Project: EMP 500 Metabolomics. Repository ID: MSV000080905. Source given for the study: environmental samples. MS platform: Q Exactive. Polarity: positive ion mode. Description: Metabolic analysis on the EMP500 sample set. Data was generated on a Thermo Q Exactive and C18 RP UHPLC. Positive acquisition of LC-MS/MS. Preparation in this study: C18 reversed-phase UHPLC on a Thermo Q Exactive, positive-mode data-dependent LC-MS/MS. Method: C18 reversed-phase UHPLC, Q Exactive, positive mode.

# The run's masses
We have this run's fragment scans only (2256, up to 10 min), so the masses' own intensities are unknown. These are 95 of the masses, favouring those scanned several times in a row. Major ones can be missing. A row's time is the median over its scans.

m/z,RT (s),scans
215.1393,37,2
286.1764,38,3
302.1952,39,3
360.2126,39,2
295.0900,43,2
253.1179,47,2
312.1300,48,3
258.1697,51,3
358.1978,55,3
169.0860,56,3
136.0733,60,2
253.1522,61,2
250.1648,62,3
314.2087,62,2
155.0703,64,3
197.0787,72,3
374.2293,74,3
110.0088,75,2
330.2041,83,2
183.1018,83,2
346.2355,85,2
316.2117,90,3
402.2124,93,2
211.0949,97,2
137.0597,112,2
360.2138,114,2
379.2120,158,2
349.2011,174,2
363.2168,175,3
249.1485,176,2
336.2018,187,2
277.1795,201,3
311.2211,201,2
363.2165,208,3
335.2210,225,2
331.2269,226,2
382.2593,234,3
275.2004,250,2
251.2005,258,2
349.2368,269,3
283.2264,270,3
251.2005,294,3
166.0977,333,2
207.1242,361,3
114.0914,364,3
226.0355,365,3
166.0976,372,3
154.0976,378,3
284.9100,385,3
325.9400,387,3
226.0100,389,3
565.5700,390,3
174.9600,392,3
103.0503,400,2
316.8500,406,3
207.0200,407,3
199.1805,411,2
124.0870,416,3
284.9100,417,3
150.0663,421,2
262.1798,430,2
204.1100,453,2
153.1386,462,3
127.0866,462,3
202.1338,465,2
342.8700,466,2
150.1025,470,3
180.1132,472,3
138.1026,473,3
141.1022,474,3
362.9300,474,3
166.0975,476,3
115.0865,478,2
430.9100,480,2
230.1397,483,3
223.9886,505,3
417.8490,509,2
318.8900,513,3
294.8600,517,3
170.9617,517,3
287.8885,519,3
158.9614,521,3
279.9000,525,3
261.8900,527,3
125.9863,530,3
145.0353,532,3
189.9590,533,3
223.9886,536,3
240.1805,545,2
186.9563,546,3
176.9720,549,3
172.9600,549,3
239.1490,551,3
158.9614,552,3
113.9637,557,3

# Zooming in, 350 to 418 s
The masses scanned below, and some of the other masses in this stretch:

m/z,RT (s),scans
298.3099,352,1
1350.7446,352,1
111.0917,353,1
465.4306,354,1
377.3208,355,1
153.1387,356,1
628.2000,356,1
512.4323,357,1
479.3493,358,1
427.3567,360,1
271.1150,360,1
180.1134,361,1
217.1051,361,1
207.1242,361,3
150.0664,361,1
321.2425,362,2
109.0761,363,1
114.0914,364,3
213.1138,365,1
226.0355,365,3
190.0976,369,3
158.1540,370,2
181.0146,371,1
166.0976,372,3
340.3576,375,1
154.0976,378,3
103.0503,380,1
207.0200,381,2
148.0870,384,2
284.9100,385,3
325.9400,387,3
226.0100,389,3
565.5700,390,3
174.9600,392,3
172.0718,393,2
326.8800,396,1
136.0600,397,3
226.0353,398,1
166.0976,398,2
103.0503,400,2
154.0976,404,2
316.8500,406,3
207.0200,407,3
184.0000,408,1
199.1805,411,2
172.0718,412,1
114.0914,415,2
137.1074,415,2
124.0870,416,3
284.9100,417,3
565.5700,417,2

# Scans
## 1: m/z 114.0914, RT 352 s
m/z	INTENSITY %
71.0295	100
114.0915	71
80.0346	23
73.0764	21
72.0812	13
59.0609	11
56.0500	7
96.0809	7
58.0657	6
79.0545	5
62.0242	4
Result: Best ion formula, uncertain: C6H12NO+. Some main peaks are unassigned, so the spectrum may be mixed.

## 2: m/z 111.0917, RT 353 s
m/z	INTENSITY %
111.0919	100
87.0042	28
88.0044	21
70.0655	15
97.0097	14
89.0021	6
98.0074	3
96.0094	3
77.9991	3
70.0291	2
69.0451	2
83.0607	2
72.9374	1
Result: Ion formula C6H11N2+; adduct and structure open. This scan alone may not settle the call.

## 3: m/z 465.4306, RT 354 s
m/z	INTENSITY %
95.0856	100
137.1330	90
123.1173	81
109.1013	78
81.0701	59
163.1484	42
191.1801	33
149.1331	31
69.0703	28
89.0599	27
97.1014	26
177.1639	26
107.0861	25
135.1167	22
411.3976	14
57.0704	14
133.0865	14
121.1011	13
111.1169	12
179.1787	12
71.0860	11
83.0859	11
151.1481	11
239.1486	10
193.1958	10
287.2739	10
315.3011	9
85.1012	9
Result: C30H57O3+; most likely C30H56O3 as [M+H]+. No structure assigned. (p = 0.85).
Fragment ions:
- m/z 57.0704 C4H9+
- m/z 69.0703 C5H9+
- m/z 71.0860 C5H11+
- m/z 81.0701 C6H9+
- m/z 83.0859 C6H11+
- m/z 85.1012 C6H13+
- m/z 95.0856 C7H11+
- m/z 97.1014 C7H13+
- m/z 107.0861 C8H11+
- m/z 109.1013 C8H13+
- m/z 111.1169 C8H15+
- m/z 121.1011 C9H13+
- m/z 123.1173 C9H15+
- m/z 135.1167 C10H15+
- m/z 137.1330 C10H17+
- m/z 149.1331 C11H17+
- m/z 151.1481 C11H19+
- m/z 163.1484 C12H19+
- m/z 177.1639 C13H21+
- m/z 179.1787 C13H23+
- m/z 191.1801 C14H23+
- m/z 193.1958 C14H25+
- m/z 411.3976 C30H51+ (3 H2O lost)

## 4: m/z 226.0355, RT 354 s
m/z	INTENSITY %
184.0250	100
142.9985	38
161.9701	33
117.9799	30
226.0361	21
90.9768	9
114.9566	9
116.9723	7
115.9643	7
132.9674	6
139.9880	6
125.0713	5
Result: Likely inorganic or metal-containing ion. This scan alone may not settle the call. (p = 0.78)

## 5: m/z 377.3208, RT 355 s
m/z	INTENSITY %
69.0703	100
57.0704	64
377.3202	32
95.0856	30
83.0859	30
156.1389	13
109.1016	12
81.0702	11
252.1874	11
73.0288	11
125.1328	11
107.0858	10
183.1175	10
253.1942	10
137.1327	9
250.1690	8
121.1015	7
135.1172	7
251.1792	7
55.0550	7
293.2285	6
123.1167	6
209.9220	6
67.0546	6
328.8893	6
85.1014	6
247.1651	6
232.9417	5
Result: C28H41+; most likely C28H44O2 as [M+H-2H2O]+. No structure assigned. (p = 0.80). Likely class: Steroids and steroid derivatives.
Fragment ions:
- m/z 55.0550 C4H7+
- m/z 57.0704 C4H9+
- m/z 67.0546 C5H7+
- m/z 69.0703 C5H9+
- m/z 81.0702 C6H9+
- m/z 83.0859 C6H11+
- m/z 85.1014 C6H13+
- m/z 95.0856 C7H11+
- m/z 107.0858 C8H11+
- m/z 109.1016 C8H13+
- m/z 121.1015 C9H13+
- m/z 123.1167 C9H15+
- m/z 125.1328 C9H17+
- m/z 135.1172 C10H15+
- m/z 137.1327 C10H17+
- m/z 183.1175 C14H15+ (C14H26 lost)
- m/z 251.1792 C19H23+ (C9H18 lost)
- m/z 252.1874 C19H24+•
- m/z 253.1942 C19H25+ (C9H16 lost)
- m/z 293.2285 C22H29+ (C6H12 lost)
- m/z 377.3202 precursor
Chance of each structure for C28H44O2 [M+H-2H2O]+:
- 5,6-Epoxyergosterol, CC(C)C(C)C=CC(C)C1CCC2C3=CC4OC45CC(O)CCC5(C)C3CCC21C: 20%
- CC(C)C(C)C=CC(C)C1CCC2C3=CCC4(O)CC(O)CCC4(C)C3=CCC21C (in silico): 4%
- CC(C)C(C)C=CC(C)C1CCC2C3=CC(O)C4=CC(O)CCC4(C)C3CCC21C (in silico): 4%
- not listed: 72%

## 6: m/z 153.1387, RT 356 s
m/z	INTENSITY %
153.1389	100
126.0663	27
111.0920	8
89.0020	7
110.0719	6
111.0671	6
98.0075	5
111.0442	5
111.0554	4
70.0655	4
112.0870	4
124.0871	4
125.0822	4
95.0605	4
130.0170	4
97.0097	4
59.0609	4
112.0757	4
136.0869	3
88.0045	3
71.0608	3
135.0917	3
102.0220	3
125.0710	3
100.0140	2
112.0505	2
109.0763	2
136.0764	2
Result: Best ion formula, uncertain: C9H17N2+. This scan alone may not settle the call.

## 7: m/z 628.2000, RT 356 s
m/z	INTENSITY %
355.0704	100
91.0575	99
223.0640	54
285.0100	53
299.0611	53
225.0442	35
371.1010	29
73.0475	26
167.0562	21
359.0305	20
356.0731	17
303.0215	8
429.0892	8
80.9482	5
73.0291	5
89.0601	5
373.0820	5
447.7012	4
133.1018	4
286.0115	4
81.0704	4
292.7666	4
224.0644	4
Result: Likely siloxane background ion. (p = 0.95)

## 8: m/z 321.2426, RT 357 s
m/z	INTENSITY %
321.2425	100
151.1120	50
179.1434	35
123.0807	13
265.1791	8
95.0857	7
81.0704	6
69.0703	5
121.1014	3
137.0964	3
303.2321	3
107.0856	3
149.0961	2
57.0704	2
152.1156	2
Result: Ion formula C20H33O3+; adduct and structure open. (p = 1.00).
Fragment ions:
- m/z 57.0704 C4H9+
- m/z 69.0703 C5H9+
- m/z 81.0704 C6H9+
- m/z 95.0857 C7H11+
- m/z 107.0856 C8H11+
- m/z 121.1014 C9H13+
- m/z 123.0807 C8H11O+ (C12H22O2 lost)
- m/z 137.0964 C9H13O+ (C11H20O2 lost)
- m/z 149.0961 C10H13O+ (C10H20O2 lost)
- m/z 151.1120 C10H15O+ (C10H18O2 lost)
- m/z 179.1434 C12H19O+ (C8H14O2 lost)
- m/z 265.1791 C16H25O3+ (C4H8 lost)
- m/z 303.2321 C20H31O2+ (H2O lost)
- m/z 321.2425 precursor

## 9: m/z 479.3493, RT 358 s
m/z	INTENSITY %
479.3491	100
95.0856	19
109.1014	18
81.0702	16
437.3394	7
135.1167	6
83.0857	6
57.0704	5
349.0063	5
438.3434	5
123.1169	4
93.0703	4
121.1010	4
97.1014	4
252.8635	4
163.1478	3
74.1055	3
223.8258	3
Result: C30H48NaO3+; most likely C30H48O3 as [M+Na]+. No structure assigned. This ion alone may not settle the call. (p = 0.80).
Fragment ions:
- m/z 57.0704 C4H9+
- m/z 81.0702 C6H9+
- m/z 83.0857 C6H11+
- m/z 93.0703 C7H9+
- m/z 95.0856 C7H11+
- m/z 97.1014 C7H13+
- m/z 109.1014 C8H13+
- m/z 121.1010 C9H13+
- m/z 123.1169 C9H15+
- m/z 135.1167 C10H15+
- m/z 163.1478 C12H19+
- m/z 437.3394 C28H46NaO2+ (C2H2O lost)
- m/z 479.3491 precursor

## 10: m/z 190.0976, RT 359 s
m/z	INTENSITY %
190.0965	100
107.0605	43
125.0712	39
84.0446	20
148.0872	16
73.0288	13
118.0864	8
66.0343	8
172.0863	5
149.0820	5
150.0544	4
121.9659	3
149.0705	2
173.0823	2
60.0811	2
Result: Ion formula C10H12N3O+; adduct and structure open. (p = 1.00).
Fragment ions:
- m/z 66.0343 C4H4N+ (C6H8N2O lost)
- m/z 84.0446 C4H6NO+ (C6H6N2 lost)
- m/z 107.0605 C6H7N2+ (C4H5NO lost)
- m/z 125.0712 C6H9N2O+ (C4H3N lost)
- m/z 148.0872 C8H10N3+ (C2H2O lost)
- m/z 149.0705 C8H9N2O+ (C2H3N lost)
- m/z 172.0863 C10H10N3+ (H2O lost)
- m/z 190.0965 precursor

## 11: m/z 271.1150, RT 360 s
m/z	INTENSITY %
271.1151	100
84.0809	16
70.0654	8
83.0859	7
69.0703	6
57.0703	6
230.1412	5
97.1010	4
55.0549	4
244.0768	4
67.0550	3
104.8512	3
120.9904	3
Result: Likely inorganic or metal-containing ion. This scan alone may not settle the call. (p = 0.78)

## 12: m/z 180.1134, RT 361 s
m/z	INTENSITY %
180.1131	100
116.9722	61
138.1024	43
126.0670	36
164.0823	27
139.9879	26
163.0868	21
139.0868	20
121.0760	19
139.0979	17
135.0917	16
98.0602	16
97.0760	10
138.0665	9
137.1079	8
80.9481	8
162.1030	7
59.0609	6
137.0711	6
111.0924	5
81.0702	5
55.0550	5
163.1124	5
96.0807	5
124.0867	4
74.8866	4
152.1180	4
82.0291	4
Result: Best ion formula, uncertain: C9H14N3O+. (p = 0.81).
Fragment ions:
- m/z 55.0550 C4H7+ (C5H7N3O lost)
- m/z 59.0609 C2H7N2+ (C7H7NO lost)
- m/z 81.0702 C6H9+ (C3H5N3O lost)
- m/z 82.0291 C4H4NO+ (C5H10N2 lost)
- m/z 96.0807 C6H10N+ (C3H4N2O lost)
- m/z 97.0760 C5H9N2+ (C4H5NO lost)
- m/z 98.0602 C5H8NO+ (C4H6N2 lost)
- m/z 111.0924 C6H11N2+ (C3H3NO lost)
- m/z 121.0760 C7H9N2+ (C2H5NO lost)
- m/z 124.0867 C6H10N3+ (C3H4O lost)
- m/z 126.0670 C5H8N3O+ (C4H6 lost)
- m/z 135.0917 C8H11N2+ (CH3NO lost)
- m/z 137.0711 C7H9N2O+ (C2H5N lost)
- m/z 137.1079 C8H13N2+ (HNCO lost)
- m/z 138.0665 C6H8N3O+ (C3H6 lost)
- m/z 138.1024 C7H12N3+ (C2H2O lost)
- m/z 139.0868 C7H11N2O+ (C2H3N lost)
- m/z 152.1180 C8H14N3+ (CO lost)
- m/z 162.1030 C9H12N3+ (H2O lost)
- m/z 163.0868 C9H11N2O+ (NH3 lost)
- m/z 164.0823 C8H10N3O+ (CH4 lost)
- m/z 180.1131 precursor

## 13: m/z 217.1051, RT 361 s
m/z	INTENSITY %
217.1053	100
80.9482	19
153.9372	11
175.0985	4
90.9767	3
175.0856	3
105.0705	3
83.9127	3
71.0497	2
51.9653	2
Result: Likely inorganic or metal-containing ion. (p = 0.80)

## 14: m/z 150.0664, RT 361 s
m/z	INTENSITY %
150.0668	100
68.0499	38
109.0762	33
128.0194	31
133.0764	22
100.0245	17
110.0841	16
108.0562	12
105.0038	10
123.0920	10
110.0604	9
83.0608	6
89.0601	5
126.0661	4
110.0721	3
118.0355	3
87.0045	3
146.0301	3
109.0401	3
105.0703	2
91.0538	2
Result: Best ion formula, uncertain: C7H8N3O+. This scan alone may not settle the call.

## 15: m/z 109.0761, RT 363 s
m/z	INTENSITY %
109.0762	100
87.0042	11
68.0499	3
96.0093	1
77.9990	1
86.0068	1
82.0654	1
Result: C6H9N2+; most likely C6H8N2 as [M+H]+. No structure assigned.

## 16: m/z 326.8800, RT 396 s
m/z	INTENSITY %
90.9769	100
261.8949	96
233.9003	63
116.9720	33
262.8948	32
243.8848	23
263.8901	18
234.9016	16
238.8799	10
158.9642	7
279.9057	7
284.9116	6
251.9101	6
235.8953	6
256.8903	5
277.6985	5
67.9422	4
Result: Likely inorganic or metal-containing ion. (p = 0.80)

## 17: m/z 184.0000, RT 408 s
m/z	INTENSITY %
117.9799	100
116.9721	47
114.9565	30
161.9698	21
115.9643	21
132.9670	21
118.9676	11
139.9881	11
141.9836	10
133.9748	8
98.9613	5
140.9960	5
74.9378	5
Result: Likely inorganic or metal-containing ion. (p = 0.80)

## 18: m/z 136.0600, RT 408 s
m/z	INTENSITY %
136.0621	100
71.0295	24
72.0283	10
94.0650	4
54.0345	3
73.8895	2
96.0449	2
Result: Best ion formula, uncertain: C4H10NO4+. This scan alone may not settle the call.

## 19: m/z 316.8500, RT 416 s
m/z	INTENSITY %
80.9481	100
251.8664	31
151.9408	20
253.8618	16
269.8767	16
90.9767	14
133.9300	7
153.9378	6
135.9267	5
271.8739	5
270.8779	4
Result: Likely inorganic or metal-containing ion. (p = 0.80)

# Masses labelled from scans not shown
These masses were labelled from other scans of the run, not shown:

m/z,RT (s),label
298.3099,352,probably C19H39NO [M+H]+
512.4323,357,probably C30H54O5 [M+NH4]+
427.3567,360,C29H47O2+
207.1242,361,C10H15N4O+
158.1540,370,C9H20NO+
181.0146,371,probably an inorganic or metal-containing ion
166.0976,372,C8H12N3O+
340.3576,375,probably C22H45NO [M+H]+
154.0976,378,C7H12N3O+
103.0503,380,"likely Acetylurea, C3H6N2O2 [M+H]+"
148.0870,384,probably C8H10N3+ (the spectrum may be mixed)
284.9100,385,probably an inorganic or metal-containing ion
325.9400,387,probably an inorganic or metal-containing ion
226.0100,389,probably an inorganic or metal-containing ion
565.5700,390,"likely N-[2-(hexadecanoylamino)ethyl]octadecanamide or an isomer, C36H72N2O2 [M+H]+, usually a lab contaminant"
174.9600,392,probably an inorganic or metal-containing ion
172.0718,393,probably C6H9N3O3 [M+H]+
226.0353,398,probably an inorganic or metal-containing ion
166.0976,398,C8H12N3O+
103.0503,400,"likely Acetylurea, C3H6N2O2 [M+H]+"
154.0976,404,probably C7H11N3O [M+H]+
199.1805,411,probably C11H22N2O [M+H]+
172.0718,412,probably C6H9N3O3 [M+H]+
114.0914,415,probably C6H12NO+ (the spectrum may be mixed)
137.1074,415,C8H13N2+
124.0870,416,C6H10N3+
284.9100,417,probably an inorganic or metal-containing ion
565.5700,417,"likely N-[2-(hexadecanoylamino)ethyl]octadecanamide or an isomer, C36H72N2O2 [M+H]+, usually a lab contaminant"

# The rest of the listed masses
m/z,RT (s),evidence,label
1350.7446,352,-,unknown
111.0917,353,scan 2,probably C6H11N2+
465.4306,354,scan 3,probably C30H56O3 [M+H]+
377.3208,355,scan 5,probably C28H44O2 [M+H-2H2O]+
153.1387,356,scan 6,tentatively C9H17N2+
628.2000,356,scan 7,probably a siloxane background ion
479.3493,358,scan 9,probably C30H48O3 [M+Na]+
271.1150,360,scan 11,probably an inorganic or metal-containing ion
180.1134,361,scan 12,tentatively C9H14N3O+
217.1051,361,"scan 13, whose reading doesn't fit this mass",unknown
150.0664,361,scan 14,tentatively C7H8N3O+
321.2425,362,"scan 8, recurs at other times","C20H33O3+ (perhaps background, or a peak's tail)"
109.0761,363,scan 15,probably C6H8N2 [M+H]+
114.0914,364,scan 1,tentatively C6H12NO+ (the spectrum may be mixed)
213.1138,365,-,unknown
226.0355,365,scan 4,probably an inorganic or metal-containing ion
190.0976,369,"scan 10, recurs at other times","C10H12N3O+ (perhaps background, or a peak's tail)"
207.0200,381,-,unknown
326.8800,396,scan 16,probably an inorganic or metal-containing ion
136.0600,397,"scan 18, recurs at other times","tentatively C4H10NO4+ (perhaps background, or a peak's tail)"
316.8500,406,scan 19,probably an inorganic or metal-containing ion
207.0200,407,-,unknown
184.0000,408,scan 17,probably an inorganic or metal-containing ion